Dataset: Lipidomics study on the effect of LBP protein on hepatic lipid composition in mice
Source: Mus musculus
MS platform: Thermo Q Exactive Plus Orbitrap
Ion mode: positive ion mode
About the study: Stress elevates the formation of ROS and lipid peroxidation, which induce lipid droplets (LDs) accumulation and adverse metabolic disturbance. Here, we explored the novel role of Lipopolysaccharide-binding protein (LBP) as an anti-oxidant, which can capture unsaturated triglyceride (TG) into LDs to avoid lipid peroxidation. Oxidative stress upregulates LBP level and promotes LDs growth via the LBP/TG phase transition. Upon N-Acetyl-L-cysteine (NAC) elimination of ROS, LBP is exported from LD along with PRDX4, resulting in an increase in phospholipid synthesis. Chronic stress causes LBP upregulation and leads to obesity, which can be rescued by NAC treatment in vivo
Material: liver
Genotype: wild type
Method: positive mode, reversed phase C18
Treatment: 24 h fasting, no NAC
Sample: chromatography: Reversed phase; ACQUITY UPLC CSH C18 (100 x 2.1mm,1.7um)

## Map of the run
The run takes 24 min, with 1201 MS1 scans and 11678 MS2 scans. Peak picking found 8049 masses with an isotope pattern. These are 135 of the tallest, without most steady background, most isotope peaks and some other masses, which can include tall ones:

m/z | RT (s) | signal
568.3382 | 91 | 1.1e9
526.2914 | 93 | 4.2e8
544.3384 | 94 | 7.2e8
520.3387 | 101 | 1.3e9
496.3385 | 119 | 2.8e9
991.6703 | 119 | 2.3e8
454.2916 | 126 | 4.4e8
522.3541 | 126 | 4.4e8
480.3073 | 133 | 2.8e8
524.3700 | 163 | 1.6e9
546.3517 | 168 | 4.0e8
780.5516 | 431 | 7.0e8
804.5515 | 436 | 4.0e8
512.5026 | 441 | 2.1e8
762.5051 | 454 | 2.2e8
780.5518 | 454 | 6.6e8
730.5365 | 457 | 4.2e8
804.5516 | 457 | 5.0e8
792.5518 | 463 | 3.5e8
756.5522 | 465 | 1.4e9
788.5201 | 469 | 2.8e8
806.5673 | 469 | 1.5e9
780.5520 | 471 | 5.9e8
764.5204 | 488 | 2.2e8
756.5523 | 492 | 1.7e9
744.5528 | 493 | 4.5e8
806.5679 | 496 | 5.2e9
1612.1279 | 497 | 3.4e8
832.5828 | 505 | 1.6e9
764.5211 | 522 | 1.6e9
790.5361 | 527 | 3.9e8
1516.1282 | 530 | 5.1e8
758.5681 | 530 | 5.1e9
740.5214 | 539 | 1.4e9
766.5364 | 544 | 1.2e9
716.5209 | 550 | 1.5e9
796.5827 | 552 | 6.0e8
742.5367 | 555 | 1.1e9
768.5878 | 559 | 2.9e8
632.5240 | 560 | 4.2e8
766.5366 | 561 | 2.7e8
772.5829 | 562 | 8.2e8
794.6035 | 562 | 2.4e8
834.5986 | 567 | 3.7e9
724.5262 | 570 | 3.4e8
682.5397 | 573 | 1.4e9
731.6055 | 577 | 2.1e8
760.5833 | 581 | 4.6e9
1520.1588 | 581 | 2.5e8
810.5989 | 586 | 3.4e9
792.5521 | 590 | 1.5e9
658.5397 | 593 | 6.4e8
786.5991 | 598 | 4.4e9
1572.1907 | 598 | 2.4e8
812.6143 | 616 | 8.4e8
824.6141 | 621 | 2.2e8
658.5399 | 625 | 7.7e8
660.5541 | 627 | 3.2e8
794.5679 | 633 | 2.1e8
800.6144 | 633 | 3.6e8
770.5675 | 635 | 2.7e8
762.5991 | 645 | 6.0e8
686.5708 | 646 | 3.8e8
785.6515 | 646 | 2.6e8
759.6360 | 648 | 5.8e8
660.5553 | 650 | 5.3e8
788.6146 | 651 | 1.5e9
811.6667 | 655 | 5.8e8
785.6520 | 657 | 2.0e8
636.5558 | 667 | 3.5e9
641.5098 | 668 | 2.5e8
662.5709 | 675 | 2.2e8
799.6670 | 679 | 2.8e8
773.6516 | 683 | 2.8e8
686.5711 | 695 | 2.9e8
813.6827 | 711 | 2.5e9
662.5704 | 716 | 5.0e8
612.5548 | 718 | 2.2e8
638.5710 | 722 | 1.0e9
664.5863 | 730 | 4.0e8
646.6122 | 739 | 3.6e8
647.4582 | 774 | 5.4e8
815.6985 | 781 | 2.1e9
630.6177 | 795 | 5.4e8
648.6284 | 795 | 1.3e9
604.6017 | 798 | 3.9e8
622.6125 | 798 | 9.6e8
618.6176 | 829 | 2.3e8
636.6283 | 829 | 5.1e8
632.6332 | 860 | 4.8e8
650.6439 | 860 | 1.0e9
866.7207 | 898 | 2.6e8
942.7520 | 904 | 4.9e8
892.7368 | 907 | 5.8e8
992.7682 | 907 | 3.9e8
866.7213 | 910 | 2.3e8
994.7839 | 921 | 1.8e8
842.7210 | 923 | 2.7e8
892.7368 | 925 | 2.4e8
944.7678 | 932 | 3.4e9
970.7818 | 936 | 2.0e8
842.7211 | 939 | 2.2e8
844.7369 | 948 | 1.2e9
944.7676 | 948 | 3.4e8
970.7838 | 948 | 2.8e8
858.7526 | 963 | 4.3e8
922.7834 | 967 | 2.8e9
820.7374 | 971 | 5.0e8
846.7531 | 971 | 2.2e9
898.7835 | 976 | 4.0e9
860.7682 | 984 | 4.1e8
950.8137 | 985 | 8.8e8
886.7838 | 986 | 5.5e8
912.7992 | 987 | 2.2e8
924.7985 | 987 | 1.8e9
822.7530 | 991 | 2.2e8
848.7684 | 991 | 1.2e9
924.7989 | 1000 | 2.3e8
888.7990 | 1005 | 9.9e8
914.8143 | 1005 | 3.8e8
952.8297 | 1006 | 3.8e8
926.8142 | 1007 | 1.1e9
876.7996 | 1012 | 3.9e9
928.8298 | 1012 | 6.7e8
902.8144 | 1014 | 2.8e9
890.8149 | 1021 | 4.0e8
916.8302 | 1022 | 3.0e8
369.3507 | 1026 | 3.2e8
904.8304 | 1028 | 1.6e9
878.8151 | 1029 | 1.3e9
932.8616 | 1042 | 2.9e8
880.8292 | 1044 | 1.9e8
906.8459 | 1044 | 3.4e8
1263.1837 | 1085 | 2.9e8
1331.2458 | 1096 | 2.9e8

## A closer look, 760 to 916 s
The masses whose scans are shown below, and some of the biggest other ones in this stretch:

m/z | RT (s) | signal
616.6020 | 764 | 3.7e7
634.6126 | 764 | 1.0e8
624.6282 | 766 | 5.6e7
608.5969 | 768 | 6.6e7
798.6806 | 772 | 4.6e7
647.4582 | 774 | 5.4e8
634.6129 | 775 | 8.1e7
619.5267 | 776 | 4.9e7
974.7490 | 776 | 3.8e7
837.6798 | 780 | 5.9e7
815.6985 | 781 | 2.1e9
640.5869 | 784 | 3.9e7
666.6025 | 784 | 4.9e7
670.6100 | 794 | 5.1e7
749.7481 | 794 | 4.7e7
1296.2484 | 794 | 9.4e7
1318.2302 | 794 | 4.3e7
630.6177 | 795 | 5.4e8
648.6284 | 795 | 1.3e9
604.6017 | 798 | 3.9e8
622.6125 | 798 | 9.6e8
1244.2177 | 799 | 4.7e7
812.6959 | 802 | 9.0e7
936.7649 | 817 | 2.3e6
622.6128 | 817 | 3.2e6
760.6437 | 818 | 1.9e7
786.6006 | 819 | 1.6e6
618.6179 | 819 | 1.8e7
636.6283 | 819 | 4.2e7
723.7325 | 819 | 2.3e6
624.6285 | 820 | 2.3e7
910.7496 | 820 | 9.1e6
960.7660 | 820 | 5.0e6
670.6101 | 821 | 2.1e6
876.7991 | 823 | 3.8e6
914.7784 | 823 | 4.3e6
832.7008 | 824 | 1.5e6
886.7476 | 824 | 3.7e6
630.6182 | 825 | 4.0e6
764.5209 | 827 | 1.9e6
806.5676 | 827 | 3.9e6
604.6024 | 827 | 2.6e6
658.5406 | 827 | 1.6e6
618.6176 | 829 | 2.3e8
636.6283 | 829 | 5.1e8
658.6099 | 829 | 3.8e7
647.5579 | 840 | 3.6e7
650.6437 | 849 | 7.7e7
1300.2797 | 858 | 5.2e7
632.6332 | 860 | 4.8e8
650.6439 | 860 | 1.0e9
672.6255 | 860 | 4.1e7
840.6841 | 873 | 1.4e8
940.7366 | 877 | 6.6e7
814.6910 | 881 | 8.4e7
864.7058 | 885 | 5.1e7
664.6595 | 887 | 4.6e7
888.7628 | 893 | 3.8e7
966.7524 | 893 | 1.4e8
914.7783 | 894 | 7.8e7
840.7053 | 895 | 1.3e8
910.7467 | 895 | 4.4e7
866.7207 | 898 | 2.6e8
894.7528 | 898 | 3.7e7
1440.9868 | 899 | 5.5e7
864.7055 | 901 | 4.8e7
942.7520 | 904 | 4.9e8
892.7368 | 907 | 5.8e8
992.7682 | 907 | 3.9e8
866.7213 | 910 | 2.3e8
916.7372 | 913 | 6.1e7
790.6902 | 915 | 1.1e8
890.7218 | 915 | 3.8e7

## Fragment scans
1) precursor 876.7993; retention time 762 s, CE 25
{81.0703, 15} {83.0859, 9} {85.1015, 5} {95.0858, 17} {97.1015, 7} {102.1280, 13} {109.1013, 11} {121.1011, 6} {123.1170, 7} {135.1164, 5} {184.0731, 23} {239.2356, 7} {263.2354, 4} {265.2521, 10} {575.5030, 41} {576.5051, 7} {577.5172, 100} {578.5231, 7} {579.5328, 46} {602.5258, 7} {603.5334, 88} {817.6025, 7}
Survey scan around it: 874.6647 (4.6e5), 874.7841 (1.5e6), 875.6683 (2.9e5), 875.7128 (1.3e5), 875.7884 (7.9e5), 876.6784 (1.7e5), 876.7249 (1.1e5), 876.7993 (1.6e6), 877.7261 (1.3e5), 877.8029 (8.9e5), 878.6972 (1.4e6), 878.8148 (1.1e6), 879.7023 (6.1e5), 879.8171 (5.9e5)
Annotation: Ion formula C55H106NO6+; adduct and structure open. Confidence 1.00. Class: Glycerolipids.
Assigned peaks: 81.0703 C6H9+; 83.0859 C6H11+; 85.1015 C6H13+; 95.0858 C7H11+; 97.1015 C7H13+; 109.1013 C8H13+; 121.1011 C9H13+; 123.1170 C9H15+; 135.1164 C10H15+; 265.2521 C18H33O+; 575.5030 C37H67O4+; 603.5334 C39H71O4+

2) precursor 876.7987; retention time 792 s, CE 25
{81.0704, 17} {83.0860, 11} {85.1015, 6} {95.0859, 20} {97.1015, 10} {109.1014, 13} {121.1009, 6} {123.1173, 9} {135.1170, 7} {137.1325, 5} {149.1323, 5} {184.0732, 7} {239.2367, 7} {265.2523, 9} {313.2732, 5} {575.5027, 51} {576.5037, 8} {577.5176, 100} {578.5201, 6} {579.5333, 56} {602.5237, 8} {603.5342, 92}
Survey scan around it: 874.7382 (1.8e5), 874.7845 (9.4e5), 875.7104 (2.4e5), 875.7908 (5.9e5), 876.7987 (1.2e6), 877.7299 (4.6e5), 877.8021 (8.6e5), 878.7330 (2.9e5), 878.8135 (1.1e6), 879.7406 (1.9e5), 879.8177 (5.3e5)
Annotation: triacylglycerol; TG 52:2; C55H102O6; [M+NH4]+. Sum composition; the individual chains are not resolved.
Assigned peaks: 81.0704 C6H9+; 83.0860 C6H11+; 85.1015 C6H13+; 95.0859 C7H11+; 97.1015 C7H13+; 109.1014 C8H13+; 121.1009 C9H13+; 123.1173 C9H15+; 135.1170 C10H15+; 137.1325 C10H17+; 149.1323 C11H17+; 239.2367 C16H31O+; 265.2523 C18H33O+; 313.2732 C19H37O3+; 575.5027 C37H67O4+; 577.5176 C37H69O4+; 579.5333 C37H71O4+; 603.5342 C39H71O4+

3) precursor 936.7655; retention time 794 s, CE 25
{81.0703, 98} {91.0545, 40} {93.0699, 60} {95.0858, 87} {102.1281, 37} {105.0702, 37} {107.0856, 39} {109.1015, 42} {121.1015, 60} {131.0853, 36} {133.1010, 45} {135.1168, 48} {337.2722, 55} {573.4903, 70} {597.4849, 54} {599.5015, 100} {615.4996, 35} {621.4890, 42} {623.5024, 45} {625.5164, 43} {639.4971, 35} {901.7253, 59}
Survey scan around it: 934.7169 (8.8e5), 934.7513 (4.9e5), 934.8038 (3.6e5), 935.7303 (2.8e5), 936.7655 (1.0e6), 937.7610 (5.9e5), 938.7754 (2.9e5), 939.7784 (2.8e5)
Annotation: By mass alone: 135.1168 C10H15+, 133.1010 C10H13+, 131.0853 C10H11+, 121.1015 C9H13+, 109.1015 C8H13+, 107.0856 C8H11+, 105.0702 C8H9+, 102.1281 C6H16N+, 95.0858 C7H11+, 93.0699 C7H9+, 91.0545 C7H7+, 81.0703 C6H9+.

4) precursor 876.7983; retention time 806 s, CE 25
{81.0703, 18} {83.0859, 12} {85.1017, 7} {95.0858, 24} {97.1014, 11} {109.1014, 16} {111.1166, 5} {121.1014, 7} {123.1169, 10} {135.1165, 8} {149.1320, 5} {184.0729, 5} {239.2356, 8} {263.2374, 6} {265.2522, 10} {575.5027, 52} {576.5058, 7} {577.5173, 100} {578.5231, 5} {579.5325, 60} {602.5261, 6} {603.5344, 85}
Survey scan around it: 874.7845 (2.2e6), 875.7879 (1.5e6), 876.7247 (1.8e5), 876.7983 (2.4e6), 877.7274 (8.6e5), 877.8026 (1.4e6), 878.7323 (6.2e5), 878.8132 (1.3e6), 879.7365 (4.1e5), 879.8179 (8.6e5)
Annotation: triacylglycerol; TG 52:2; C55H102O6; [M+NH4]+.
Assigned peaks: 81.0703 C6H9+; 83.0859 C6H11+; 85.1017 C6H13+; 95.0858 C7H11+; 97.1014 C7H13+; 109.1014 C8H13+; 111.1166 C8H15+; 121.1014 C9H13+; 123.1169 C9H15+; 135.1165 C10H15+; 149.1320 C11H17+; 263.2374 C18H31O+; 265.2522 C18H33O+; 575.5027 C37H67O4+; 603.5344 C39H71O4+

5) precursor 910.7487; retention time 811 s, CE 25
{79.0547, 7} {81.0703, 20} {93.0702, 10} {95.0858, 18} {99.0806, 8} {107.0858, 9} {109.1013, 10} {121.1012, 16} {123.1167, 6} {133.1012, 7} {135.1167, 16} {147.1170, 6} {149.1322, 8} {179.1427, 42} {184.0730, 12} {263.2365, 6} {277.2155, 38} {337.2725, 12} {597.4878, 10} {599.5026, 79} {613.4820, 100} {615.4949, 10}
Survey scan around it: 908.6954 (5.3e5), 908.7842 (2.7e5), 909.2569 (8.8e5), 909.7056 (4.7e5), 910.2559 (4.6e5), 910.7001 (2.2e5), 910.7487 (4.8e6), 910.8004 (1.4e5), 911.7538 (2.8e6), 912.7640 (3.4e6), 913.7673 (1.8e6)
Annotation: Best ion formula, uncertain: C57H100NO7+.
Assigned peaks: 79.0547 C6H7+; 81.0703 C6H9+; 93.0702 C7H9+; 95.0858 C7H11+; 99.0806 C6H11O+; 107.0858 C8H11+; 109.1013 C8H13+; 121.1012 C9H13+; 123.1167 C9H15+; 133.1012 C10H13+; 135.1167 C10H15+; 147.1170 C11H15+; 149.1322 C11H17+; 179.1427 C12H19O+; 263.2365 C18H31O+; 277.2155 C18H29O2+; 597.4878 C39H65O4+; 599.5026 C39H67O4+; 613.4820 C39H65O5+

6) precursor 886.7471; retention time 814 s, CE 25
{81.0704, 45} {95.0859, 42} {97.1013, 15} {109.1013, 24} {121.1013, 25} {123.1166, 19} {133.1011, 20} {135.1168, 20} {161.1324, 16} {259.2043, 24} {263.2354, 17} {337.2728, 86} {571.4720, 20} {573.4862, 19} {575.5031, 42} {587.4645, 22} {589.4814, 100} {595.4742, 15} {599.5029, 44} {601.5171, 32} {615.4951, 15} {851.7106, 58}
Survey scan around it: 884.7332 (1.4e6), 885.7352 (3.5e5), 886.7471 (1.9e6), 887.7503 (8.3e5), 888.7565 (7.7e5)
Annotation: Best ion formula, uncertain: C55H100NO7+.
Assigned peaks: 81.0704 C6H9+; 95.0859 C7H11+; 97.1013 C7H13+; 109.1013 C8H13+; 121.1013 C9H13+; 123.1166 C9H15+; 133.1011 C10H13+; 135.1168 C10H15+; 161.1324 C12H17+; 337.2728 C21H37O3+; 571.4720 C37H63O4+; 573.4862 C37H65O4+; 575.5031 C37H67O4+; 589.4814 C37H65O5+; 599.5029 C39H67O4+; 851.7106 C55H95O6+ loss of H2O + NH3

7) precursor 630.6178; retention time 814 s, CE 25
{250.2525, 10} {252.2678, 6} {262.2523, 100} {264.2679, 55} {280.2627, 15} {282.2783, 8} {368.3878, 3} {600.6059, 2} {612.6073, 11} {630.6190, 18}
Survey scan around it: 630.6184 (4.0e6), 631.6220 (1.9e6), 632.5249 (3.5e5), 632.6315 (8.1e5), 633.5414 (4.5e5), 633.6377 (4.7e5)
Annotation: Ion formula C42H80NO2+; adduct and structure open. Confidence 1.00. Class: Fatty Acyls.
Assigned peaks: 250.2525 C17H32N+; 262.2523 C18H32N+; 264.2679 C18H34N+; 280.2627 C18H34NO+; 282.2783 C18H36NO+; 612.6073 C42H78NO+ loss of H2O; 630.6190 C42H80NO2+ precursor

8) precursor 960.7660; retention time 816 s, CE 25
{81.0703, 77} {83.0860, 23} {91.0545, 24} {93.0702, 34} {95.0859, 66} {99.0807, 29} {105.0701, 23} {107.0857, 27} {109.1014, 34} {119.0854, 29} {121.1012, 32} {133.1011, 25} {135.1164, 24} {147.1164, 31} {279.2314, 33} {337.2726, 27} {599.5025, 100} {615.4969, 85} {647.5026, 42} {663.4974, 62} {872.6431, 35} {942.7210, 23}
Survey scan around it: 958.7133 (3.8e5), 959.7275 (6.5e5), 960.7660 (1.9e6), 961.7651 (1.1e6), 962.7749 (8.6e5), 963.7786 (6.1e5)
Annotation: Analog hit: TG 58:10 | [M+NH4]+ | delta +15.9949 | +O. Ion C61H102NO7+, neutral C61H98O7. The formula is firmer than the structure.
Assigned peaks: 91.0545 C7H7+; 93.0702 C7H9+; 95.0859 C7H11+; 105.0701 C8H9+; 107.0857 C8H11+; 109.1014 C8H13+; 119.0854 C9H11+; 121.1012 C9H13+; 133.1011 C10H13+; 135.1164 C10H15+; 147.1164 C11H15+; 279.2314 C18H31O2+; 599.5025 C39H67O4+; 615.4969 C39H67O5+; 647.5026 C43H67O4+; 663.4974 C43H67O5+

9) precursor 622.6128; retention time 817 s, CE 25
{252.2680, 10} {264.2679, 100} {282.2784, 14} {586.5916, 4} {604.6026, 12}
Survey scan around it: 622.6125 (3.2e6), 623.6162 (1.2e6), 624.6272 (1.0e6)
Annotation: ceramide; Cer 18:1;O2/22:0; C40H79NO3; [M+H]+.
Assigned peaks: 252.2680 C17H34N+; 264.2679 C18H34N+; 282.2784 C18H36NO+; 604.6026 C40H78NO2+ loss of H2O

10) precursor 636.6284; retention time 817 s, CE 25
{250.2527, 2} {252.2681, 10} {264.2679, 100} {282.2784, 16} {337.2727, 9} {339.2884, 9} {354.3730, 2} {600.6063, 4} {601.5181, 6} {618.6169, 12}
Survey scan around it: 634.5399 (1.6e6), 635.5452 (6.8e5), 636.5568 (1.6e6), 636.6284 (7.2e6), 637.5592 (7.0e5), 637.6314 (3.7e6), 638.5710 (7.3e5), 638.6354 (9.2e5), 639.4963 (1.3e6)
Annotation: Lipid: Cer 18:1;O2/23:0 (C41H81NO3, [M+H]+).
Assigned peaks: 252.2681 C17H34N+; 264.2679 C18H34N+; 282.2784 C18H36NO+; 339.2884 C21H39O3+; 600.6063 C41H78NO+ loss of 2 H2O; 618.6169 C41H80NO2+ loss of H2O

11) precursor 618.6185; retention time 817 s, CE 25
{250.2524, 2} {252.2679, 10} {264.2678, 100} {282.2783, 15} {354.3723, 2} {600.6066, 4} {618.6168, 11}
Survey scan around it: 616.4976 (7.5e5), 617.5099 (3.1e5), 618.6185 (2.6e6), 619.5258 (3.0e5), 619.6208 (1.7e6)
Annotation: Appears at about the same time as scan 10, and the two masses fit one molecule, C41H81NO3, as [M+H]+ there and [M+H-H2O]+ here. That would make the ion C41H80NO2+.

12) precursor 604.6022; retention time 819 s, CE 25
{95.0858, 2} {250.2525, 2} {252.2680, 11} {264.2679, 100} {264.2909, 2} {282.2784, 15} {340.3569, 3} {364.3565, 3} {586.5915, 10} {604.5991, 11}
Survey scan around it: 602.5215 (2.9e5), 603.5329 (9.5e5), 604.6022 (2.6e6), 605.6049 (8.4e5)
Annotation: Lipid: Cer 18:1;O2/22:0 (C40H79NO3, [M+H-H2O]+).
Assigned peaks: 252.2680 C17H34N+; 264.2679 C18H34N+; 282.2784 C18H36NO+; 586.5915 C40H76NO+ loss of H2O; 604.5991 C40H78NO2+ precursor

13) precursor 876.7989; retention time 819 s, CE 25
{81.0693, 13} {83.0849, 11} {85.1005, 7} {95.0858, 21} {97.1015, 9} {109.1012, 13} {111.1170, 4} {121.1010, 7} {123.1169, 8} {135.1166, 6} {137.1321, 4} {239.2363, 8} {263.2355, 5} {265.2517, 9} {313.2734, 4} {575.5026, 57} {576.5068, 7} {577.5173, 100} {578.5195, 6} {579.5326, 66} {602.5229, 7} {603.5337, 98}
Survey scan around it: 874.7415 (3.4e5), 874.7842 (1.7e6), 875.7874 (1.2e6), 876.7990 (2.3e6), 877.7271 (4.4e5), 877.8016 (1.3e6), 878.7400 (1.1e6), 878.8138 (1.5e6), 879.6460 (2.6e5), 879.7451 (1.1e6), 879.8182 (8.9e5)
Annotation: Level 3: TG 52:2 | C55H102O6 | [M+NH4]+.
Assigned peaks: 81.0693 C6H9+; 83.0849 C6H11+; 85.1005 C6H13+; 95.0858 C7H11+; 97.1015 C7H13+; 109.1012 C8H13+; 111.1170 C8H15+; 121.1010 C9H13+; 123.1169 C9H15+; 135.1166 C10H15+; 239.2363 C16H31O+; 313.2734 C19H37O3+; 575.5026 C37H67O4+; 577.5173 C37H69O4+; 603.5337 C39H71O4+

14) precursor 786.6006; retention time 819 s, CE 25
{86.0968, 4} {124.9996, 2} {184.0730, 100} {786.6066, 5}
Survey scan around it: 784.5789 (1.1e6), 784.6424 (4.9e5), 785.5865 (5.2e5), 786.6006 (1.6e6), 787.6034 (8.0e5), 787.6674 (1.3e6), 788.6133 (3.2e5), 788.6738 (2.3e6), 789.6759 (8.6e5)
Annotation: Lipid: PC 36:2 (C44H84NO8P, [M+H]+).
Assigned peaks: 184.0730 C5H15NO4P+; 786.6066 C44H85NO8P+ precursor

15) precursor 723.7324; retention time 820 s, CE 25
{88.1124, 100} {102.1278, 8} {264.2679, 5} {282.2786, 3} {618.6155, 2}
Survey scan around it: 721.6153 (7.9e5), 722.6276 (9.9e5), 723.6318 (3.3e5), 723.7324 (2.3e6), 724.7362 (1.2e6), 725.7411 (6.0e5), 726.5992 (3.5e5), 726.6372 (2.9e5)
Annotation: Formula C46H94N2O3 ([M+H]+), rings plus double bonds: 1. No structure assigned.
Assigned peaks: 88.1124 C5H14N+; 102.1278 C6H16N+; 264.2679 C18H34N+

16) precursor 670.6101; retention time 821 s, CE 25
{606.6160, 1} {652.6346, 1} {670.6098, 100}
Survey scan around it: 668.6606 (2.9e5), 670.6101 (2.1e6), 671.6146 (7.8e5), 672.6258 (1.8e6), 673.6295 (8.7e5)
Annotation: Ion formula C42H81NNaO3+; adduct and structure open. This ion alone may not settle the call.

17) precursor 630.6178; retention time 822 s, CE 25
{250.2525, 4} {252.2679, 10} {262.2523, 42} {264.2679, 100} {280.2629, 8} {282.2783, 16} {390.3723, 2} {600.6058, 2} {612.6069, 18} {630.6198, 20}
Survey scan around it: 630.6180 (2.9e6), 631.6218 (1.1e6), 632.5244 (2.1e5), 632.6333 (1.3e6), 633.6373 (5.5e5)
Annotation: Level 3: Cer 42:2;O2 | C42H81NO3 | [M+H-H2O]+. Only the total of carbons and double bonds is known.
Assigned peaks: 250.2525 C17H32N+; 252.2679 C17H34N+; 262.2523 C18H32N+; 264.2679 C18H34N+; 280.2629 C18H34NO+; 282.2783 C18H36NO+; 612.6069 C42H78NO+ loss of H2O; 630.6198 C42H80NO2+ precursor

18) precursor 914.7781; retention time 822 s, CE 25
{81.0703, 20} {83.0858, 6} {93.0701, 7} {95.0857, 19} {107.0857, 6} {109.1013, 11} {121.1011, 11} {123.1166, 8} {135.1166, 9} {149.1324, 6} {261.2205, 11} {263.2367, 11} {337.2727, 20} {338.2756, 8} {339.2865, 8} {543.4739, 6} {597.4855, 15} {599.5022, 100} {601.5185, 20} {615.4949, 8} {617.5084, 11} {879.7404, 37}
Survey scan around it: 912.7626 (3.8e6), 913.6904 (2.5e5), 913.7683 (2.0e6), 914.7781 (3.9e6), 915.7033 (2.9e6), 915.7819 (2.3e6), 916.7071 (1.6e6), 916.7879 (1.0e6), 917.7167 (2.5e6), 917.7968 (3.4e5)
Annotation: Ion C57H104NO7+, likely [M+NH4]+ of C57H100O7; structure open. Confidence 0.92. Class: Glycerolipids.
Assigned peaks: 81.0703 C6H9+; 83.0858 C6H11+; 93.0701 C7H9+; 95.0857 C7H11+; 107.0857 C8H11+; 109.1013 C8H13+; 121.1011 C9H13+; 123.1166 C9H15+; 135.1166 C10H15+; 149.1324 C11H17+; 261.2205 C18H29O+; 263.2367 C18H31O+; 337.2727 C21H37O3+; 599.5022 C39H67O4+; 601.5185 C39H69O4+

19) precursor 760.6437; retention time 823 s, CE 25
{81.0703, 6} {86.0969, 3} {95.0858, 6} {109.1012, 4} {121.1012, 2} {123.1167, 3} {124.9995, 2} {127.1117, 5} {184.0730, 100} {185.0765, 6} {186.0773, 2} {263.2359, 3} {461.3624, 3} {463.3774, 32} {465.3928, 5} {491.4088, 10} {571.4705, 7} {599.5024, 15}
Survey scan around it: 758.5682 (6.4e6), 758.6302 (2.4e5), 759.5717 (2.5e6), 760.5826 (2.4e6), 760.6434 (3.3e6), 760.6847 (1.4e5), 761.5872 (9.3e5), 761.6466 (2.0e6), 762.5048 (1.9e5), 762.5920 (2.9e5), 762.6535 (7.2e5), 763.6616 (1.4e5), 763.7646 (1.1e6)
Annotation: [M+NH4]+ of TG 44:4, C47H82O6 (rule-based lipid annotation).
Assigned peaks: 81.0703 C6H9+; 95.0858 C7H11+; 127.1117 C8H15O+; 463.3774 C29H51O4+; 465.3928 C29H53O4+; 491.4088 C31H55O4+; 571.4705 C37H63O4+; 599.5024 C39H67O4+

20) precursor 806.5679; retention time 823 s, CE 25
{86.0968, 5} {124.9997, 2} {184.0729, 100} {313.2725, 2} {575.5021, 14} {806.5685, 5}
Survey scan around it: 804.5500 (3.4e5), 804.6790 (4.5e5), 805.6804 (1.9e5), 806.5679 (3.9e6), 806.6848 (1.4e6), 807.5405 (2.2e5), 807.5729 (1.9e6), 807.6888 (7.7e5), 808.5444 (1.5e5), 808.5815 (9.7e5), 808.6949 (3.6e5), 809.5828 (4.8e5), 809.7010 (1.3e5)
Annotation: Level 3: PC 38:6 | C46H80NO8P | [M+H]+.
Assigned peaks: 86.0968 C5H12N+; 184.0729 C5H15NO4P+; 575.5021 C37H67O4+; 806.5685 C46H81NO8P+ precursor

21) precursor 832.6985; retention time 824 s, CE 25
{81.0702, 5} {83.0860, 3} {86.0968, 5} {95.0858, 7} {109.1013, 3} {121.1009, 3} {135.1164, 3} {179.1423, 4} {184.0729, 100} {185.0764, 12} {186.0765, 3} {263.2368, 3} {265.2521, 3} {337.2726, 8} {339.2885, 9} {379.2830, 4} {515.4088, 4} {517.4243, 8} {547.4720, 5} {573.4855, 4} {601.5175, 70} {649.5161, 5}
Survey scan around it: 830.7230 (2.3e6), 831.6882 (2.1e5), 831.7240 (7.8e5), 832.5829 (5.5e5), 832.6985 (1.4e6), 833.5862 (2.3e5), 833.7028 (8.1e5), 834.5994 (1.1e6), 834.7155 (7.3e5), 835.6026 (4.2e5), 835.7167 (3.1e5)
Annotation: By mass alone: 95.0858 C7H11+, 81.0702 C6H9+.

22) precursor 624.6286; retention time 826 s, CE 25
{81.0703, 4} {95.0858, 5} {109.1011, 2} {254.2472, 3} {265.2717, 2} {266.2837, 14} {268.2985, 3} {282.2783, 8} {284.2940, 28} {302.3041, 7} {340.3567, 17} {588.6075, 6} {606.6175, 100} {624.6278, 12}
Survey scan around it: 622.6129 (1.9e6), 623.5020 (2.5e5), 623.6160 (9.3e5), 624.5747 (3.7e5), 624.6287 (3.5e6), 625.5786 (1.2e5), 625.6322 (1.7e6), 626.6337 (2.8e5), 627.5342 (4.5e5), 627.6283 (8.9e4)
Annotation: C40H81NO3, seen as [M+H]+: Cer 40:0;O2.
Assigned peaks: 95.0858 C7H11+; 109.1011 C8H13+; 266.2837 C18H36N+; 284.2940 C18H38NO+; 340.3567 C22H46NO+; 588.6075 C40H78NO+ loss of 2 H2O; 606.6175 C40H80NO2+ loss of H2O; 624.6278 C40H82NO3+ precursor

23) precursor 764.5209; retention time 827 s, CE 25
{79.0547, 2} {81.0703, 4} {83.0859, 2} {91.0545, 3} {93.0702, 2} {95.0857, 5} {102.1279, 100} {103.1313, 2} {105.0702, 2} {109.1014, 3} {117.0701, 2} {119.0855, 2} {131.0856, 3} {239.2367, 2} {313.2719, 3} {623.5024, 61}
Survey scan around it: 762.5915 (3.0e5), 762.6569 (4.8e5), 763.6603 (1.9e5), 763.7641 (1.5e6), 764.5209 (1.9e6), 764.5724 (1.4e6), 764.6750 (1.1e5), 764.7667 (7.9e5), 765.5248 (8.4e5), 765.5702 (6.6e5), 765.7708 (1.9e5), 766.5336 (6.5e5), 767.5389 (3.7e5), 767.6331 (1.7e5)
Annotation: Ion C43H75NO8P+, likely [M+H]+ of C43H74NO8P; structure open. Confidence 0.98. Class: Glycerophospholipids.
Assigned peaks: 95.0857 C7H11+; 102.1279 C6H16N+

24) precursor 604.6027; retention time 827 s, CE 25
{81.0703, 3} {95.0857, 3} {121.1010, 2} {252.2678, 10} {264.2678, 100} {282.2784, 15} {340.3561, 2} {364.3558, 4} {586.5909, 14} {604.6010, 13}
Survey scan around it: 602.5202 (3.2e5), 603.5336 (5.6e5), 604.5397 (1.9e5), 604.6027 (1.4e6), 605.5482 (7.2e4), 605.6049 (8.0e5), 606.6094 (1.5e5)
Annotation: Cer 18:1;O2/22:0, C40H79NO3, [M+H-H2O]+; ceramide by its class-specific fragments. Double-bond positions are not determined.
Assigned peaks: 264.2678 C18H34N+; 282.2784 C18H36NO+; 586.5909 C40H76NO+ loss of H2O; 604.6010 C40H78NO2+ precursor

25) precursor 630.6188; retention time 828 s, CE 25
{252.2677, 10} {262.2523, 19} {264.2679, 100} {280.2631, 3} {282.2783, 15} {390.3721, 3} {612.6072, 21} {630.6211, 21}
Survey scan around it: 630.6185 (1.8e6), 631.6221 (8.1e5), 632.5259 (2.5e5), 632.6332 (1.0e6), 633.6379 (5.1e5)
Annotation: Ion formula C42H80NO2+; adduct and structure open. Confidence 1.00.
Assigned peaks: 262.2523 C18H32N+; 264.2679 C18H34N+; 612.6072 C42H78NO+ loss of H2O; 630.6211 C42H80NO2+ precursor

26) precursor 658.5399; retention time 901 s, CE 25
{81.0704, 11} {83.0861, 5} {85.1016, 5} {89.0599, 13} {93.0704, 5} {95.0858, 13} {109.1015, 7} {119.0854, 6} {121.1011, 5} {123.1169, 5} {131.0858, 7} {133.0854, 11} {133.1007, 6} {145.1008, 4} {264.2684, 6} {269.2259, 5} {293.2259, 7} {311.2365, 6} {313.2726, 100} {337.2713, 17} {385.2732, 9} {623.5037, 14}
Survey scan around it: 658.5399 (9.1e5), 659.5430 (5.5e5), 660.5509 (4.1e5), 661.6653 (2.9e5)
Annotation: Ion formula C41H72NO5+; adduct and structure open.

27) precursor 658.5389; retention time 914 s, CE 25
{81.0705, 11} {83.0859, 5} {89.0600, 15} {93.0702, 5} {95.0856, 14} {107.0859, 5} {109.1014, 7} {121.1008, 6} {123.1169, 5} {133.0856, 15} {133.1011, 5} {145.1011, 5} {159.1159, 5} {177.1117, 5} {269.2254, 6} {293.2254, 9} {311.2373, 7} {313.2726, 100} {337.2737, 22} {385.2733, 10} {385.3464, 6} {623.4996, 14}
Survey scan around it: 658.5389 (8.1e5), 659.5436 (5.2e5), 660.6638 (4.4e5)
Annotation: Ion formula C41H72NO5+; adduct and structure open.

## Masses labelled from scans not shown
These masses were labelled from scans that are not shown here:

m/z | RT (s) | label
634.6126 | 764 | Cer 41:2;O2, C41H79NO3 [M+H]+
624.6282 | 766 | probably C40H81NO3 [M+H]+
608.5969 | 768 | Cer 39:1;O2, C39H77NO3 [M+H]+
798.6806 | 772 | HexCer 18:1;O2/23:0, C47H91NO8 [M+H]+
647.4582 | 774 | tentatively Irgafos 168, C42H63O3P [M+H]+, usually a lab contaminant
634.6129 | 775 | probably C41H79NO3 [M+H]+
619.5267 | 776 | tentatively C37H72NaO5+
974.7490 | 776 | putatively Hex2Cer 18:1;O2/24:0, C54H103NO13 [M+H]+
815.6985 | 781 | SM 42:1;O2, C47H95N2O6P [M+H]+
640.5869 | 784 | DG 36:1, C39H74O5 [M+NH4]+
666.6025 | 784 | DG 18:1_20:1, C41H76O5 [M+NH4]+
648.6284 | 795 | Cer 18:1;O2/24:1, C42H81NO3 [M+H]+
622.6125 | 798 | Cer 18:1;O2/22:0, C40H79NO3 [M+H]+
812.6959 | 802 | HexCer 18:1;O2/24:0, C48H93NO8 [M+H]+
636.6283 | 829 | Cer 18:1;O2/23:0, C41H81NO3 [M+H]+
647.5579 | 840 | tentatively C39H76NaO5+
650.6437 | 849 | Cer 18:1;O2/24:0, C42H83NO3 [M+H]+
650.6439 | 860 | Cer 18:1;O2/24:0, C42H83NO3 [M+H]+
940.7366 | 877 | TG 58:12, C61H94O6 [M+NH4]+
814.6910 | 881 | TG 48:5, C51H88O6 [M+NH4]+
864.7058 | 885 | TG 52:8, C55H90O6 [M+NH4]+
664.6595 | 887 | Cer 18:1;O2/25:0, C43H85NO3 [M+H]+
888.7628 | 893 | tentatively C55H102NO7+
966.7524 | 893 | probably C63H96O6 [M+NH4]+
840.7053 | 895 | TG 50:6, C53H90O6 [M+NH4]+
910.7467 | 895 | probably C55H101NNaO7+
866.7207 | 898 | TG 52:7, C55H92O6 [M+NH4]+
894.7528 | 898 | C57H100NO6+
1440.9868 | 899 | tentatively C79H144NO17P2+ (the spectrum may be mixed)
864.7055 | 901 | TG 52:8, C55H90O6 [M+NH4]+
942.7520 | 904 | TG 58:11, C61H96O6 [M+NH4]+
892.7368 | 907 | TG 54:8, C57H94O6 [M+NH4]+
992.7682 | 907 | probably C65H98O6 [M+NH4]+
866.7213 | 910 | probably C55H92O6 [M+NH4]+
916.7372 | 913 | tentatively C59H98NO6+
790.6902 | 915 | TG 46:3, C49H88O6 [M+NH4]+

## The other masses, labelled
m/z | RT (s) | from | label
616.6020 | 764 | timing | probably [M+H-H2O]+ of the molecule that gives 634.6126 (Cer 41:2;O2)
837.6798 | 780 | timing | probably [M+Na]+ of the molecule that gives 815.6985 (SM 42:1;O2)
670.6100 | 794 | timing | probably [M+Na]+ of the molecule that gives 648.6284 (Cer 18:1;O2/24:1)
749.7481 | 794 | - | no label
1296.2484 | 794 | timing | probably [2M+H]+ of the molecule that gives 648.6284 (Cer 18:1;O2/24:1)
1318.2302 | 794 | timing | probably [2M+Na]+ of the molecule that gives 648.6284 (Cer 18:1;O2/24:1)
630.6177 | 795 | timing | probably [M+H-H2O]+ of the molecule that gives 648.6284 (Cer 18:1;O2/24:1)
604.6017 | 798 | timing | probably [M+H-H2O]+ of the molecule that gives 622.6125 (Cer 18:1;O2/22:0)
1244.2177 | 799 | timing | probably [2M+H]+ of the molecule that gives 622.6125 (Cer 18:1;O2/22:0)
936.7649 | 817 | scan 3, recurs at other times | no label (perhaps background, or a peak's tail)
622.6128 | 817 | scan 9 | Cer 18:1;O2/22:0, C40H79NO3 [M+H]+
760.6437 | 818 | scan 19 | TG 44:4, C47H82O6 [M+NH4]+
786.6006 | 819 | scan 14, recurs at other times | PC 36:2, C44H84NO8P [M+H]+ (perhaps background, or a peak's tail)
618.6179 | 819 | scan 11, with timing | probably [M+H-H2O]+ of the molecule that gives 636.6283 (Cer 18:1;O2/23:0)
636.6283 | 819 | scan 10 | Cer 18:1;O2/23:0, C41H81NO3 [M+H]+
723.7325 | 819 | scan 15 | probably C46H94N2O3 [M+H]+
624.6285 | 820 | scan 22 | putatively Cer 40:0;O2, C40H81NO3 [M+H]+
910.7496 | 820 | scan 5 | tentatively C57H100NO7+
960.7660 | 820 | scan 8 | probably C61H98O7 [M+NH4]+
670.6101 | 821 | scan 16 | probably C42H81NNaO3+
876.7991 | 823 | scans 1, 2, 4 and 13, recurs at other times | TG 52:2, C55H102O6 [M+NH4]+ (perhaps background, or a peak's tail)
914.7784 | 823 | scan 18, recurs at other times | probably C57H100O7 [M+NH4]+ (perhaps background, or a peak's tail)
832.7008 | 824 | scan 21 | no label
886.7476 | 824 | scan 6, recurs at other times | tentatively C55H100NO7+ (perhaps background, or a peak's tail)
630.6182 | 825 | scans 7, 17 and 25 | Cer 42:2;O2, C42H81NO3 [M+H-H2O]+
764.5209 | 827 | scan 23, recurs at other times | probably C43H74NO8P [M+H]+ (perhaps background, or a peak's tail)
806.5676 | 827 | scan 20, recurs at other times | PC 38:6, C46H80NO8P [M+H]+ (perhaps background, or a peak's tail)
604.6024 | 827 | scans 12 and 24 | Cer 18:1;O2/22:0, C40H79NO3 [M+H-H2O]+
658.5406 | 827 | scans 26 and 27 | probably C41H72NO5+
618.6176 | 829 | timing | probably [M+H-H2O]+ of the molecule that gives 636.6283 (Cer 18:1;O2/23:0)
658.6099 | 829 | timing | probably [M+Na]+ of the molecule that gives 636.6283 (Cer 18:1;O2/23:0)
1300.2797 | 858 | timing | probably [2M+H]+ of the molecule that gives 650.6439 (Cer 18:1;O2/24:0)
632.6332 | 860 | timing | probably [M+H-H2O]+ of the molecule that gives 650.6439 (Cer 18:1;O2/24:0)
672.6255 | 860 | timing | probably [M+Na]+ of the molecule that gives 650.6439 (Cer 18:1;O2/24:0)
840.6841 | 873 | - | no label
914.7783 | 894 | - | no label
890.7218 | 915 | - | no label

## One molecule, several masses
- At 764 s, 2 masses probably come from one molecule, Cer 41:2;O2 (C41H79NO3): 634.6126 [M+H]+ and 616.6020 [M+H-H2O]+.
- At 781 s, 2 masses probably come from one molecule, SM 42:1;O2 (C47H95N2O6P): 815.6985 [M+H]+ and 837.6798 [M+Na]+.
- At 795 s, 5 masses probably come from one molecule, Cer 18:1;O2/24:1 (C42H81NO3): 648.6284 [M+H]+, 670.6100 [M+Na]+, 630.6177 [M+H-H2O]+, 1296.2484 [2M+H]+ and 1318.2302 [2M+Na]+.
- At 798 s, 3 masses probably come from one molecule, Cer 18:1;O2/22:0 (C40H79NO3): 622.6125 [M+H]+, 604.6017 [M+H-H2O]+ and 1244.2177 [2M+H]+.
- At 819 s, 2 masses probably come from one molecule, Cer 18:1;O2/23:0 (C41H81NO3): 636.6283 [M+H]+ and 618.6179 [M+H-H2O]+.
- At 829 s, 3 masses probably come from one molecule, Cer 18:1;O2/23:0 (C41H81NO3): 636.6283 [M+H]+, 658.6099 [M+Na]+ and 618.6176 [M+H-H2O]+.
- At 860 s, 4 masses probably come from one molecule, Cer 18:1;O2/24:0 (C42H83NO3): 650.6439 [M+H]+, 672.6255 [M+Na]+, 632.6332 [M+H-H2O]+ and 1300.2797 [2M+H]+.